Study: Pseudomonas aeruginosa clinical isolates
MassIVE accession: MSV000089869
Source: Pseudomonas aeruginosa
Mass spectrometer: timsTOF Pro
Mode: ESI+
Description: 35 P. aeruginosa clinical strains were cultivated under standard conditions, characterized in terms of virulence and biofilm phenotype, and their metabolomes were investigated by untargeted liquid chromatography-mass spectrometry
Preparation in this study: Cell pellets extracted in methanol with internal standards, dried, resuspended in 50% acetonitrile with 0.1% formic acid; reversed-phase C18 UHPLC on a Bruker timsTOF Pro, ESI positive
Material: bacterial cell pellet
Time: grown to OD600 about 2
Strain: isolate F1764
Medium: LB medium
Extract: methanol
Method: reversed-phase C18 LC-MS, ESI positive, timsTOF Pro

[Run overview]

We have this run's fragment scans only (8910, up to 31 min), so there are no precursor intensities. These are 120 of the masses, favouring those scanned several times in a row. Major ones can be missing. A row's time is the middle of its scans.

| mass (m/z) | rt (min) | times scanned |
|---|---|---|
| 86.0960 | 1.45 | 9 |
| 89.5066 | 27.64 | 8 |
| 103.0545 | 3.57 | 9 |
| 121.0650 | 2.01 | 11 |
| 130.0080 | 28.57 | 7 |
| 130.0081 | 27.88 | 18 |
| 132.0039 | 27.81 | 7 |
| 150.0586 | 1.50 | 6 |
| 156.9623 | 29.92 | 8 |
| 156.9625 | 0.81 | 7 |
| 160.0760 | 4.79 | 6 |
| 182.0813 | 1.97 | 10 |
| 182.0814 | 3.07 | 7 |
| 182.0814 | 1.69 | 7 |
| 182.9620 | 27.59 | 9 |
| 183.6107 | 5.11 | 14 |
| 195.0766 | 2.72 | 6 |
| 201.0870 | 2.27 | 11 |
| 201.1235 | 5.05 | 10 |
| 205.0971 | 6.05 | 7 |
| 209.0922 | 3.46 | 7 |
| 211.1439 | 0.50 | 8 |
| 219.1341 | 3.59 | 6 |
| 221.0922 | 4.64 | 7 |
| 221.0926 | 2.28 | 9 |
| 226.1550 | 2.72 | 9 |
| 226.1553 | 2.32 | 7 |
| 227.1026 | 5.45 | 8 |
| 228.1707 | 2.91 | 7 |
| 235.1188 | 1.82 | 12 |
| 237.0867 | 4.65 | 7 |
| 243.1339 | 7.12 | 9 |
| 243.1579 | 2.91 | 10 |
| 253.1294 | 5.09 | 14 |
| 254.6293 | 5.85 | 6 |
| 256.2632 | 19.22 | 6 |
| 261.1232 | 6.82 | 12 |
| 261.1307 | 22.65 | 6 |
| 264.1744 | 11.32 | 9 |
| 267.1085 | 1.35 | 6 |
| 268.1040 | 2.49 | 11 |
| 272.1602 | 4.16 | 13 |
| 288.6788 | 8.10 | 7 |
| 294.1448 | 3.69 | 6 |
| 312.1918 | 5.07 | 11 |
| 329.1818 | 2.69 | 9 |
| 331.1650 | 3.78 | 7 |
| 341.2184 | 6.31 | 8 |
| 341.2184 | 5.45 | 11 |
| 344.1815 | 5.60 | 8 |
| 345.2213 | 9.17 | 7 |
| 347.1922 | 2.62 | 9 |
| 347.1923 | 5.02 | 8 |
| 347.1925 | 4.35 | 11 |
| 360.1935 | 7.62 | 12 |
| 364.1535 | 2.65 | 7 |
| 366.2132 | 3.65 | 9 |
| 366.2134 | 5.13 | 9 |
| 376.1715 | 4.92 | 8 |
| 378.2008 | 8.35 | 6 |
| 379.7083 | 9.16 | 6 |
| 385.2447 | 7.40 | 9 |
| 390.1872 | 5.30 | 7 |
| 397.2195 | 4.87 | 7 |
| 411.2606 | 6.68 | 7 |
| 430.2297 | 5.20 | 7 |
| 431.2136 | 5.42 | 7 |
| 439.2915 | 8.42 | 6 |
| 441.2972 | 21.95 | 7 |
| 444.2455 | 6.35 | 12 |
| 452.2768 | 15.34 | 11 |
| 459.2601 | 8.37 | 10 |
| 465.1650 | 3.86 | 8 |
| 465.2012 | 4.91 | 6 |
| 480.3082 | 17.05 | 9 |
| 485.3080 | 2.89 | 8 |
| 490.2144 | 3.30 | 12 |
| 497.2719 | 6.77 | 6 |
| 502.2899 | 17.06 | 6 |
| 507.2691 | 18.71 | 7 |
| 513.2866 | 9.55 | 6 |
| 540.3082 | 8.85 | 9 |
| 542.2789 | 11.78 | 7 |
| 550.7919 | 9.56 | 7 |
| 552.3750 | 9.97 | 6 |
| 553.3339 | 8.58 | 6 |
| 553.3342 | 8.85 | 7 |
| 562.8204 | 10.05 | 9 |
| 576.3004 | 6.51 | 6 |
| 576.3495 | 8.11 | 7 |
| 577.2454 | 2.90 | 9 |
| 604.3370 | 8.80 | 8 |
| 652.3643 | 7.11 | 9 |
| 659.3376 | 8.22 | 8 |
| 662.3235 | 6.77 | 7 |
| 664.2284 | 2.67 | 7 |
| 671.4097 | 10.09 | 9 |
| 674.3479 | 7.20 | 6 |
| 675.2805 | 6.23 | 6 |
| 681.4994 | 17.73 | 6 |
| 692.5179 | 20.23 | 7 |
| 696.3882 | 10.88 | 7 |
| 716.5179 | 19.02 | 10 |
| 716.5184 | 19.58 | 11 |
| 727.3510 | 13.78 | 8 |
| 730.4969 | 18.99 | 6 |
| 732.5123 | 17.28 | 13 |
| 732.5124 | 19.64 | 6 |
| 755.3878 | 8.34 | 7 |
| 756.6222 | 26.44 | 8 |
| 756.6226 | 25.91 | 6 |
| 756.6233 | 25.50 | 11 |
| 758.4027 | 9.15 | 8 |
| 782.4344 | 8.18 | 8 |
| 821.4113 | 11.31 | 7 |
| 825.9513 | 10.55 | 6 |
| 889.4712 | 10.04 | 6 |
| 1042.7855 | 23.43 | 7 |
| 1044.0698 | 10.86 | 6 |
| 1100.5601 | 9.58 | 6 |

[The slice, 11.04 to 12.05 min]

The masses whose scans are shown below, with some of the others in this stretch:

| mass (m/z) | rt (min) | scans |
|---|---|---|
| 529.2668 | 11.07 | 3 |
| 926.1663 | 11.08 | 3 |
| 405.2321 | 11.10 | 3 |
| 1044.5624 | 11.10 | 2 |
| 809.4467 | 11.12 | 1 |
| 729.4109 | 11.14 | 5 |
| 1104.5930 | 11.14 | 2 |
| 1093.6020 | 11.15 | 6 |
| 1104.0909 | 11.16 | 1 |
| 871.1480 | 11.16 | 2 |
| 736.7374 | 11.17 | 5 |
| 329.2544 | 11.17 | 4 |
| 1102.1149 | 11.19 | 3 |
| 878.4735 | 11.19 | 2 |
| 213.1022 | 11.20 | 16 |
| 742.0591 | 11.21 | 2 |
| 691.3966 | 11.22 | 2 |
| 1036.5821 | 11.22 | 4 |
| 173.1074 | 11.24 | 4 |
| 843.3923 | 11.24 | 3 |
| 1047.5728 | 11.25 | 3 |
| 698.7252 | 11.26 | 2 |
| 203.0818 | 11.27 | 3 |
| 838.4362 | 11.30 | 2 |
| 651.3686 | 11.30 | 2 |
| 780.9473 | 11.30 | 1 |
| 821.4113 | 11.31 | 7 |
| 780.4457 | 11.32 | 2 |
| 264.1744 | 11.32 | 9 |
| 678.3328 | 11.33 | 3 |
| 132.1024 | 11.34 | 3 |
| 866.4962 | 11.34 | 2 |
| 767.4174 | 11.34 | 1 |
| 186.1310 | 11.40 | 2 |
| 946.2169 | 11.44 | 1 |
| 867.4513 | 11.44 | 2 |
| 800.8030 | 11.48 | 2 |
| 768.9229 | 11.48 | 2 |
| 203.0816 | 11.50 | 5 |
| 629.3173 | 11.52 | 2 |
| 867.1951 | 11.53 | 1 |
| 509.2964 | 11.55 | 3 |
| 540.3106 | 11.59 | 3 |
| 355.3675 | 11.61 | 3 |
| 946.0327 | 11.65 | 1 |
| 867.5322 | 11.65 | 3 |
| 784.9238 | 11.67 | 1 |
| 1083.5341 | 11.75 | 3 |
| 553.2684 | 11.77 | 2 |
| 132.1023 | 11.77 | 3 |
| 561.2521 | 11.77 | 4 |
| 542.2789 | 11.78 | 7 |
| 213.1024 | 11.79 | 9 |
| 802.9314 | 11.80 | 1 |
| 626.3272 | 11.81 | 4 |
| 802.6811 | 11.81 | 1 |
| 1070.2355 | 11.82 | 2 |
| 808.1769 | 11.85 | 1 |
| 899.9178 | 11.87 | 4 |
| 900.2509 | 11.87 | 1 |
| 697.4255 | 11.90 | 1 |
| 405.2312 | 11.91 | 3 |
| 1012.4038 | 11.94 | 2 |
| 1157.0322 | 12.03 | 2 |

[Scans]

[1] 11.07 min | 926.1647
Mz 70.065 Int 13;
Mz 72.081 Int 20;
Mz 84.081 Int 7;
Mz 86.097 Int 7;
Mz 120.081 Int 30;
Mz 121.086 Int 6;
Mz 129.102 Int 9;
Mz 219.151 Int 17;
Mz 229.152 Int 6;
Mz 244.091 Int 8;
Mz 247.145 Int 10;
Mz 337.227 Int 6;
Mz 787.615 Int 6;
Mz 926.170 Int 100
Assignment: By mass alone: 120.081 C8H10N+, 86.097 C5H12N+, 84.081 C5H10N+, 72.081 C4H10N+, 70.065 C4H8N+.

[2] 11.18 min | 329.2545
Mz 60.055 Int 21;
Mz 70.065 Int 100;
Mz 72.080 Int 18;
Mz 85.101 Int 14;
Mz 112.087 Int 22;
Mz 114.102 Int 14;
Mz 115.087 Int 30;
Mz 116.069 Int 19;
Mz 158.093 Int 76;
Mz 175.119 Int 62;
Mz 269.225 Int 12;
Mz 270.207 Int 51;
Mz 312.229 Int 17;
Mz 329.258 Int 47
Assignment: Fragment formulas: 175.119 C6H15N4O2+, 158.093 C6H12N3O2+, 70.065 C4H8N+. Tentative: C10:0 N-Acyl Arginine (C16H32N4O3, [M+H]+), CCCCCCCCCC(=O)NC(CCCN=C(N)N)C(=O)O, or a close isomer.

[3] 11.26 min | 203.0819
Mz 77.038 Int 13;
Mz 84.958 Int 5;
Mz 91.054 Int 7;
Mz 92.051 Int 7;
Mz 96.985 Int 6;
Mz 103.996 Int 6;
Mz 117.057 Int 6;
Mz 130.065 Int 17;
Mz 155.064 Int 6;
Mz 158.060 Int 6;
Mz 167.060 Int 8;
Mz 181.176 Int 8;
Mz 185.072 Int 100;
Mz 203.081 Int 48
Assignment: Peaks explained: 185.072 C11H9N2O+, 167.060 C11H7N2+, 158.060 C10H8NO+, 130.065 C9H8N+, 91.054 C7H7+, 77.038 C6H5+. [M+H]+ of C11H10N2O2: Vasicinone, O=c1c2ccccc2nc2n1CCC2O, or an isomer much like it. Confidence 0.92. Likely class: Diazanaphthalenes.
Candidates for C11H10N2O2 [M+H]+, with the chance of each: 0.42 Vasicinone, O=c1c2ccccc2nc2n1CCC2O; 0.58 other

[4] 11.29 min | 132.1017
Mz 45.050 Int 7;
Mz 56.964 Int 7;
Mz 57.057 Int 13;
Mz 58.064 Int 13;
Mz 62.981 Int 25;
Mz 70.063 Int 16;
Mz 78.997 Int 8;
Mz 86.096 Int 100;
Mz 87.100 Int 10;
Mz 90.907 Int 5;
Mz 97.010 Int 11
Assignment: Likely formula C6H13NO2 ([M+H]+, ion C6H14NO2+). Confidence 0.95. Likely class: Carboxylic acids and derivatives.
Candidates for C6H13NO2 [M+H]+, with the chance of each: 0.18 Leucine, CC(C)CC(N)C(=O)O; 0.04 Isoleucine, CCC(C)C(N)C(=O)O; 0.78 other

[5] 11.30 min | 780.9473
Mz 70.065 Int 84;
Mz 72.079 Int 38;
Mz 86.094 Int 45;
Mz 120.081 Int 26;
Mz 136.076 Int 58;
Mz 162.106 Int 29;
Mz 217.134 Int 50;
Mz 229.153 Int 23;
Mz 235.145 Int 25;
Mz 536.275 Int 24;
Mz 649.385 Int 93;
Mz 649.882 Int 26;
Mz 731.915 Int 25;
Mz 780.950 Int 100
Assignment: By mass alone: 136.076 C8H10NO+, 120.081 C8H10N+, 70.065 C4H8N+.

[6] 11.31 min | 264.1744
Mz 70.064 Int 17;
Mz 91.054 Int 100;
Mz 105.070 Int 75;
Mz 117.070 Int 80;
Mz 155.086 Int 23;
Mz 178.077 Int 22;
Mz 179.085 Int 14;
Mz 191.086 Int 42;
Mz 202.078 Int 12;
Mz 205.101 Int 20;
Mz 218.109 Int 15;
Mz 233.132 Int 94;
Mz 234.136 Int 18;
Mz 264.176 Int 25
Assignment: Neutral losses: CH5N (methylamine) to 233.132. Characteristic ions: 91.054 benzyl/tropylium. [M+H]+ of Nortriptyline (C19H21N); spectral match. CNCCC=C1c2ccccc2CCc2ccccc21 No standard was run, so an isomer is possible. Belongs to Dibenzocycloheptenes.

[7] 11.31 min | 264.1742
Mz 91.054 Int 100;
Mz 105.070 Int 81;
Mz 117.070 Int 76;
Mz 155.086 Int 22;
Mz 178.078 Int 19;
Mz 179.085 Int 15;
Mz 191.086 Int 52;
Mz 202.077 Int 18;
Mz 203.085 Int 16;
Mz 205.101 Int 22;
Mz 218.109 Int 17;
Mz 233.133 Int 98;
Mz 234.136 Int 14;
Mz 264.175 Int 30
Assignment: Assigned ions: 233.133 C18H17+, 191.086 C15H11+, 155.086 C12H11+, 117.070 C9H9+, 105.070 C8H9+, 91.054 C7H7+. C19H21N, seen as [M+H]+. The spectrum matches Nortriptyline, CNCCC=C1c2ccccc2CCc2ccccc21 (MSI level 2). Belongs to Benzenoids / Dibenzocycloheptenes.

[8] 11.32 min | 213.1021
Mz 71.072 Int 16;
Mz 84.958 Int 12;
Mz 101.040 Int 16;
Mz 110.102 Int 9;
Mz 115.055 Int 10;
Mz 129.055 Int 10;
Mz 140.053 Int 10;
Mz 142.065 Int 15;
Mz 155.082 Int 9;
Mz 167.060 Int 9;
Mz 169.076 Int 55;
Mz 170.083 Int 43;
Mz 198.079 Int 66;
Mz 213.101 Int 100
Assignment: Fragments: 169.076 C11H9N2+, 142.065 C10H8N+, 115.055 C9H7+. Likely formula C13H12N2O ([M+H]+, ion C13H13N2O+). Confidence 0.92.
Candidates for C13H12N2O [M+H]+, with the chance of each: 0.34 Harmine, COc1ccc2c(c1)[nH]c1c(C)nccc12; 0.11 6-Methoxyharman, COc1ccc2[nH]c3c(C)nccc3c2c1; 0.03 7-methoxy-1-methyl-5H-pyrido[4,3-b]indole, COc1ccc2c(c1)[nH]c1ccnc(C)c12; 0.52 other

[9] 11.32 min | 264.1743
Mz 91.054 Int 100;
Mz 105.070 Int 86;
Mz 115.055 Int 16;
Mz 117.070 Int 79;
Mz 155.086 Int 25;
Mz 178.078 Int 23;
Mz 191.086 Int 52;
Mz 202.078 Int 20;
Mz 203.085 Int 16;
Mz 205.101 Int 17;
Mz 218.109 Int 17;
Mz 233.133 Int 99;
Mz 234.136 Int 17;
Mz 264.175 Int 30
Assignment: Fragments: 233.133 C18H17+, 105.070 C8H9+, 91.054 C7H7+. C19H21N, seen as [M+H]+. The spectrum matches Nortriptyline, CNCCC=C1c2ccccc2CCc2ccccc21 (MSI level 2). Belongs to Benzenoids / Dibenzocycloheptenes.

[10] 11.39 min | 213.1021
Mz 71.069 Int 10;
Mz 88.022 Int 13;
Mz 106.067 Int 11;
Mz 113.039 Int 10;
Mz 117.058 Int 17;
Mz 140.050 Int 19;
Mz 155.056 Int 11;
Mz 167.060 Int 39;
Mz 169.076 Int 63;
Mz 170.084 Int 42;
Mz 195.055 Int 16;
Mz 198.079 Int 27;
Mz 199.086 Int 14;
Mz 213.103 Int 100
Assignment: Peaks explained: 199.086 C12H11N2O+, 169.076 C11H9N2+, 167.060 C11H7N2+, 140.050 C10H6N+. Likely formula C13H12N2O ([M+H]+, ion C13H13N2O+). Confidence 0.91.
Candidates for C13H12N2O [M+H]+, with the chance of each: 0.32 6-Methoxyharman, COc1ccc2[nH]c3c(C)nccc3c2c1; 0.18 Harmine, COc1ccc2c(c1)[nH]c1c(C)nccc12; 0.04 COc1ccc2nc3c(C)[nH]ccc-3c2c1 (in silico); 0.46 other

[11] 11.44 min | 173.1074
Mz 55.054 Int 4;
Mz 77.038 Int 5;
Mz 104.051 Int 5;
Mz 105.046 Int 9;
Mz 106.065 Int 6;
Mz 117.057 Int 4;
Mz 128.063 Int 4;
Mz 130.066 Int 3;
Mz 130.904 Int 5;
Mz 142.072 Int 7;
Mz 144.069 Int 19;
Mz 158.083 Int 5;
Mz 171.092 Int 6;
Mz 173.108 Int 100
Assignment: Peaks explained: 106.065 C7H8N+, 105.046 C6H5N2+. Ion formula C11H13N2+; adduct and structure open. Confidence 0.93.

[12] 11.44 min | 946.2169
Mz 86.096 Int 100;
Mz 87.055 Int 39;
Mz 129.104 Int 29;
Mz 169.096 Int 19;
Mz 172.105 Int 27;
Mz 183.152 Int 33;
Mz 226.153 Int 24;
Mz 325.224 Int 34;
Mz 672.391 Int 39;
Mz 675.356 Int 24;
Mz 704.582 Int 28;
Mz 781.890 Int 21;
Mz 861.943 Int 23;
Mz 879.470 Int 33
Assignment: By mass alone: 87.055 C3H7N2O+, 86.096 C5H12N+.

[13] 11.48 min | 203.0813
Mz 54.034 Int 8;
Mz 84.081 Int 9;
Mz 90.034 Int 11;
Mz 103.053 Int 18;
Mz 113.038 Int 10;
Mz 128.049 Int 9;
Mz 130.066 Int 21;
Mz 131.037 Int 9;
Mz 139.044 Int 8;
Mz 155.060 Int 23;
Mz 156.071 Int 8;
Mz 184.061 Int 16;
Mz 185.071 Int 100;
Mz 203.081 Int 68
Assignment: Fragments: 185.071 C11H9N2O+, 155.060 C10H7N2+, 130.066 C9H8N+. Tentative: Vasicinone (C11H10N2O2, [M+H]+), O=c1c2ccccc2nc2n1CCC2O, or a close isomer. Belongs to Diazanaphthalenes.

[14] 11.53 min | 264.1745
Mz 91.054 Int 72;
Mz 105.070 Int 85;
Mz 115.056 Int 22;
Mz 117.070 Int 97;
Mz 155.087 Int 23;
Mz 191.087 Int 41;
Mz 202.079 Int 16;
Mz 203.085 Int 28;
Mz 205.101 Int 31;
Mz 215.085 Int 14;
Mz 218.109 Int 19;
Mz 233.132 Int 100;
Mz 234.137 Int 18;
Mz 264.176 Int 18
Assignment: Assigned product ions: 233.132 C18H17+, 205.101 C16H13+, 191.087 C15H11+, 117.070 C9H9+, 105.070 C8H9+, 91.054 C7H7+. Ion formula C19H22N+; adduct and structure open. Confidence 1.00. Likely class: Dibenzocycloheptenes.

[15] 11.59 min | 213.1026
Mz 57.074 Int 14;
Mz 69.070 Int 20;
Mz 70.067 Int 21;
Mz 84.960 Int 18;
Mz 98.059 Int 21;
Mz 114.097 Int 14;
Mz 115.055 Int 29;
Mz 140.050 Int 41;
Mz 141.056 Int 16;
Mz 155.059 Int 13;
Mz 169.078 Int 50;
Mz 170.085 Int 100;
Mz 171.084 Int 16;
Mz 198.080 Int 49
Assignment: Fragment formulas: 140.050 C10H6N+, 115.055 C9H7+, 98.059 C5H8NO+, 69.070 C5H9+. Likely formula C13H12N2O ([M+H]+, ion C13H13N2O+). Confidence 0.90.
Candidates for C13H12N2O [M+H]+, with the chance of each: 0.34 Harmine, COc1ccc2c(c1)[nH]c1c(C)nccc12; 0.09 6-Methoxyharman, COc1ccc2[nH]c3c(C)nccc3c2c1; 0.57 other

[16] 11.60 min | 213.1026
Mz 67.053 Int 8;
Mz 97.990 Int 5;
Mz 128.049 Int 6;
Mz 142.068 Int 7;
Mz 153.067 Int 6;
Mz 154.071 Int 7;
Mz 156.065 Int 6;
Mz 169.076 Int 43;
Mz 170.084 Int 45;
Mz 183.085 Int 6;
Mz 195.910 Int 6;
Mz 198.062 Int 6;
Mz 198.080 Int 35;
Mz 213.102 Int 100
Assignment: Assigned ions: 169.076 C11H9N2+, 128.049 C9H6N+. Likely formula C13H12N2O ([M+H]+, ion C13H13N2O+). Confidence 0.98.
Candidates for C13H12N2O [M+H]+, with the chance of each: 0.34 Harmine, COc1ccc2c(c1)[nH]c1c(C)nccc12; 0.08 6-Methoxyharman, COc1ccc2[nH]c3c(C)nccc3c2c1; 0.58 other

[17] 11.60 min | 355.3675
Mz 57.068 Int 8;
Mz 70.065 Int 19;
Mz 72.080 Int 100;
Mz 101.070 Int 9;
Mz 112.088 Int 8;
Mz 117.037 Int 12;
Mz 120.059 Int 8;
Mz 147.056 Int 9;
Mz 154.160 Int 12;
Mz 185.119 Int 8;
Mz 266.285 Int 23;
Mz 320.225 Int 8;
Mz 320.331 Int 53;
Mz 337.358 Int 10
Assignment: Losses from the precursor: H2O + NH3 to 320.331. Peaks explained: 337.358 C22H45N2+, 320.331 C22H42N+, 266.285 C18H36N+, 72.080 C4H10N+, 70.065 C4H8N+. Best ion formula, uncertain: C22H47N2O+. Confidence 0.58.

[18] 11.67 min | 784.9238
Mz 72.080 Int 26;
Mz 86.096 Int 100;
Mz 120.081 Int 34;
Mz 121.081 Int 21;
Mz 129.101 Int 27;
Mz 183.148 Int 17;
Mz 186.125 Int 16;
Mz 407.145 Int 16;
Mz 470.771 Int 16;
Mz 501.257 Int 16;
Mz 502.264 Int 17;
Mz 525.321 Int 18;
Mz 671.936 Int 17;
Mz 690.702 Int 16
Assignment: By mass alone: 120.081 C8H10N+, 86.096 C5H12N+, 72.080 C4H10N+.

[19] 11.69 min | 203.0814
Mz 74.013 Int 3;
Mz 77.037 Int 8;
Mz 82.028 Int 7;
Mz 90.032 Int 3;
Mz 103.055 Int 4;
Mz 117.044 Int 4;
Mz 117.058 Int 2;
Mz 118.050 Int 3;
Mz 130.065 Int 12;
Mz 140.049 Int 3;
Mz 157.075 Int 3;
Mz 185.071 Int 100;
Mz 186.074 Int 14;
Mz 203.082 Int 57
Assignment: Losses: H2O (water) to 185.071. Level 3: C11H10N2O2 | [M+H]+ | Vasicinone or isomer | O=c1c2ccccc2nc2n1CCC2O. (Organoheterocyclic compounds > Diazanaphthalenes)

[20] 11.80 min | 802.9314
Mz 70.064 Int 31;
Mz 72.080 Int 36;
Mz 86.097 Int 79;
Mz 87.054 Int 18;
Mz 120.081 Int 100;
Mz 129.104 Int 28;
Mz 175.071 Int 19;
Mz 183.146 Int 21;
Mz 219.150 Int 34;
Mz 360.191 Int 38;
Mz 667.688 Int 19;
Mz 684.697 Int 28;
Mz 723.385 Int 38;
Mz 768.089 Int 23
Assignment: By mass alone: 120.081 C8H10N+, 86.097 C5H12N+, 70.064 C4H8N+.

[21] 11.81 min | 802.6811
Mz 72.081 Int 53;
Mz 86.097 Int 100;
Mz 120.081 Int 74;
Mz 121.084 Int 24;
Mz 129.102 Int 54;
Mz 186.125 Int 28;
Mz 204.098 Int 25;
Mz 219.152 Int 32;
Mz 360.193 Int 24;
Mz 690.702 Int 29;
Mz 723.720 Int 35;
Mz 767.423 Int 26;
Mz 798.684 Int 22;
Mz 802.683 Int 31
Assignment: By mass alone: 120.081 C8H10N+, 86.097 C5H12N+, 72.081 C4H10N+.

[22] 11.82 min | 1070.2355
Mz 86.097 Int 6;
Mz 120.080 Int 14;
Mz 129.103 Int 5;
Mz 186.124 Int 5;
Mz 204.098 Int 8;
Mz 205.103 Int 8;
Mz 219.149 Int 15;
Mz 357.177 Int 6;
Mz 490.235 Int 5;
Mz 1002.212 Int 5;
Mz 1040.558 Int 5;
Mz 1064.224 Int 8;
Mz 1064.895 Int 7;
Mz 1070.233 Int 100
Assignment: By mass alone: 129.103 C6H13N2O+, 120.080 C8H10N+, 86.097 C5H12N+.

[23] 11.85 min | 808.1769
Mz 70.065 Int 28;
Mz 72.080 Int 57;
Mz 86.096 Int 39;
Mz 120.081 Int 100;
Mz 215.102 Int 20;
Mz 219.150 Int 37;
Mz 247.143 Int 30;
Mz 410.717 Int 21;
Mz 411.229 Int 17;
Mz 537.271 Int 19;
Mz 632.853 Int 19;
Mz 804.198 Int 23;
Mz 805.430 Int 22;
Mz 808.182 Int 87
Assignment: By mass alone: 120.081 C8H10N+, 86.096 C5H12N+, 72.080 C4H10N+, 70.065 C4H8N+.

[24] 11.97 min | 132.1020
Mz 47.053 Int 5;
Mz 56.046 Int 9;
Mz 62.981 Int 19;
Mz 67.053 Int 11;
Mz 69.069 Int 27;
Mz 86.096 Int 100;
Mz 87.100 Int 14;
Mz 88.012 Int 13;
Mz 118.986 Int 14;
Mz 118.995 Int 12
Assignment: Losses from the precursor: CH2O2 to 86.096. [M+H]+ of C6H13NO2; a weak lead is Leucine, CC(C)CC(N)C(=O)O or something close to it.

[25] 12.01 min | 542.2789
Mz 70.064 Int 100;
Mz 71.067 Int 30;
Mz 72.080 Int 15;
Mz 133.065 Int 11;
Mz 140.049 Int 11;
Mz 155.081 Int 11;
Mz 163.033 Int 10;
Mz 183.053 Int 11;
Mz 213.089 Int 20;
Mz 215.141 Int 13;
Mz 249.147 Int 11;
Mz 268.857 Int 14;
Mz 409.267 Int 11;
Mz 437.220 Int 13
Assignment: By mass alone: 72.080 C4H10N+, 70.064 C4H8N+.

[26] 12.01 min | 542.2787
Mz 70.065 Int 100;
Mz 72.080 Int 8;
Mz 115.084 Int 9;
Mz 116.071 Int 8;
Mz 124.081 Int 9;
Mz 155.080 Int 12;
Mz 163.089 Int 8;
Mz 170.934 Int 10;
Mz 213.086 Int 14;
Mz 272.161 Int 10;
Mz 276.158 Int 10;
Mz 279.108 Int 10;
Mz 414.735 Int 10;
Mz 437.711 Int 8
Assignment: By mass alone: 116.071 C5H10NO2+, 70.065 C4H8N+.

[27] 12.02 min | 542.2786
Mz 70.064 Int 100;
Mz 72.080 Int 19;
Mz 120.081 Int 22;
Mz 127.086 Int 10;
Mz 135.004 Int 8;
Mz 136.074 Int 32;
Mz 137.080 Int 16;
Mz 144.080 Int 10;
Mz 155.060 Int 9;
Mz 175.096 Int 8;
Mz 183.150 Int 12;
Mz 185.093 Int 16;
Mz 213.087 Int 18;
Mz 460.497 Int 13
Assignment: By mass alone: 120.081 C8H10N+, 70.064 C4H8N+.

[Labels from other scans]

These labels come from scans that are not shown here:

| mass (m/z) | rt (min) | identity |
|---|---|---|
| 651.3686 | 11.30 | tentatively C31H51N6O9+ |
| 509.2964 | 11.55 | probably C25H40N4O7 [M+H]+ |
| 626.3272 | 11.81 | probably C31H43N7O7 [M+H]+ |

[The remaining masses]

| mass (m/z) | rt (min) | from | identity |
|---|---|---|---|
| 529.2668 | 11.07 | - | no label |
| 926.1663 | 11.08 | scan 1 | no label |
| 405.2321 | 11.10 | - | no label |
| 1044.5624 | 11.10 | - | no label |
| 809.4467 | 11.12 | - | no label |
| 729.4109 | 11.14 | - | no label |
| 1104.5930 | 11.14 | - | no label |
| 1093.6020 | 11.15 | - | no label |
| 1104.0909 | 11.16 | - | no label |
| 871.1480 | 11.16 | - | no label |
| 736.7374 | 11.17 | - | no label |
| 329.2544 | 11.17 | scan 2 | tentatively C10:0 N-Acyl Arginine or an isomer, C16H32N4O3 [M+H]+ |
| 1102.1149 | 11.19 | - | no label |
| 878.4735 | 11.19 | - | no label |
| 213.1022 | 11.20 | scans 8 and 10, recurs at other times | probably C13H12N2O [M+H]+ (perhaps background, or a peak's tail) |
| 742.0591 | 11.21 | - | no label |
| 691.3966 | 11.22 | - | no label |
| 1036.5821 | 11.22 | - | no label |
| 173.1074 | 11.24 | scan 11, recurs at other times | C11H13N2+ (perhaps background, or a peak's tail) |
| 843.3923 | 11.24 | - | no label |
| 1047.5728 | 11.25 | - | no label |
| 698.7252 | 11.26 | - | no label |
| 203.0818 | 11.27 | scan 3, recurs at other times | Vasicinone or an isomer, C11H10N2O2 [M+H]+ (perhaps background, or a peak's tail) |
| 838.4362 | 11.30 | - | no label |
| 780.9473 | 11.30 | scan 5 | no label |
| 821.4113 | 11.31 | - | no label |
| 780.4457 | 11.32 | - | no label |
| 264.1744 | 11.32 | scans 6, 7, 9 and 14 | putatively Nortriptyline, C19H21N [M+H]+ |
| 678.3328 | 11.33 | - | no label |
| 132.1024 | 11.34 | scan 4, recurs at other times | probably C6H13NO2 [M+H]+ (perhaps background, or a peak's tail) |
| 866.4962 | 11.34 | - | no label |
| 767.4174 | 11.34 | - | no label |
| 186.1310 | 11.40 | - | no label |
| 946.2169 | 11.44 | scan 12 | no label |
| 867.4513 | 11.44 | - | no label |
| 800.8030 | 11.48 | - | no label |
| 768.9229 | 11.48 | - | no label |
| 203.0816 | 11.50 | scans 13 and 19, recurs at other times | tentatively Vasicinone or an isomer, C11H10N2O2 [M+H]+ (perhaps background, or a peak's tail) |
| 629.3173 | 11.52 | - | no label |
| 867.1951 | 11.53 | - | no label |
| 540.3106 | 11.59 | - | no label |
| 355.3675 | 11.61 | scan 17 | tentatively C22H47N2O+ |
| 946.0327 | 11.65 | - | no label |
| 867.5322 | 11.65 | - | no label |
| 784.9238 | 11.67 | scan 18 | no label |
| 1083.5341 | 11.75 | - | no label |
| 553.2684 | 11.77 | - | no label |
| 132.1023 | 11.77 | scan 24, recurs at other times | tentatively Leucine or an isomer, C6H13NO2 [M+H]+ (perhaps background, or a peak's tail) |
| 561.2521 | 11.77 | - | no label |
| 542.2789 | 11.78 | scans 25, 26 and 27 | no label |
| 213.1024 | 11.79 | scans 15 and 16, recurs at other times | probably C13H12N2O [M+H]+ (perhaps background, or a peak's tail) |
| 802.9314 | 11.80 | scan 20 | no label |
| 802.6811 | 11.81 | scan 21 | no label |
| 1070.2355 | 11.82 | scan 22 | no label |
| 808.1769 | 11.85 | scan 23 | no label |
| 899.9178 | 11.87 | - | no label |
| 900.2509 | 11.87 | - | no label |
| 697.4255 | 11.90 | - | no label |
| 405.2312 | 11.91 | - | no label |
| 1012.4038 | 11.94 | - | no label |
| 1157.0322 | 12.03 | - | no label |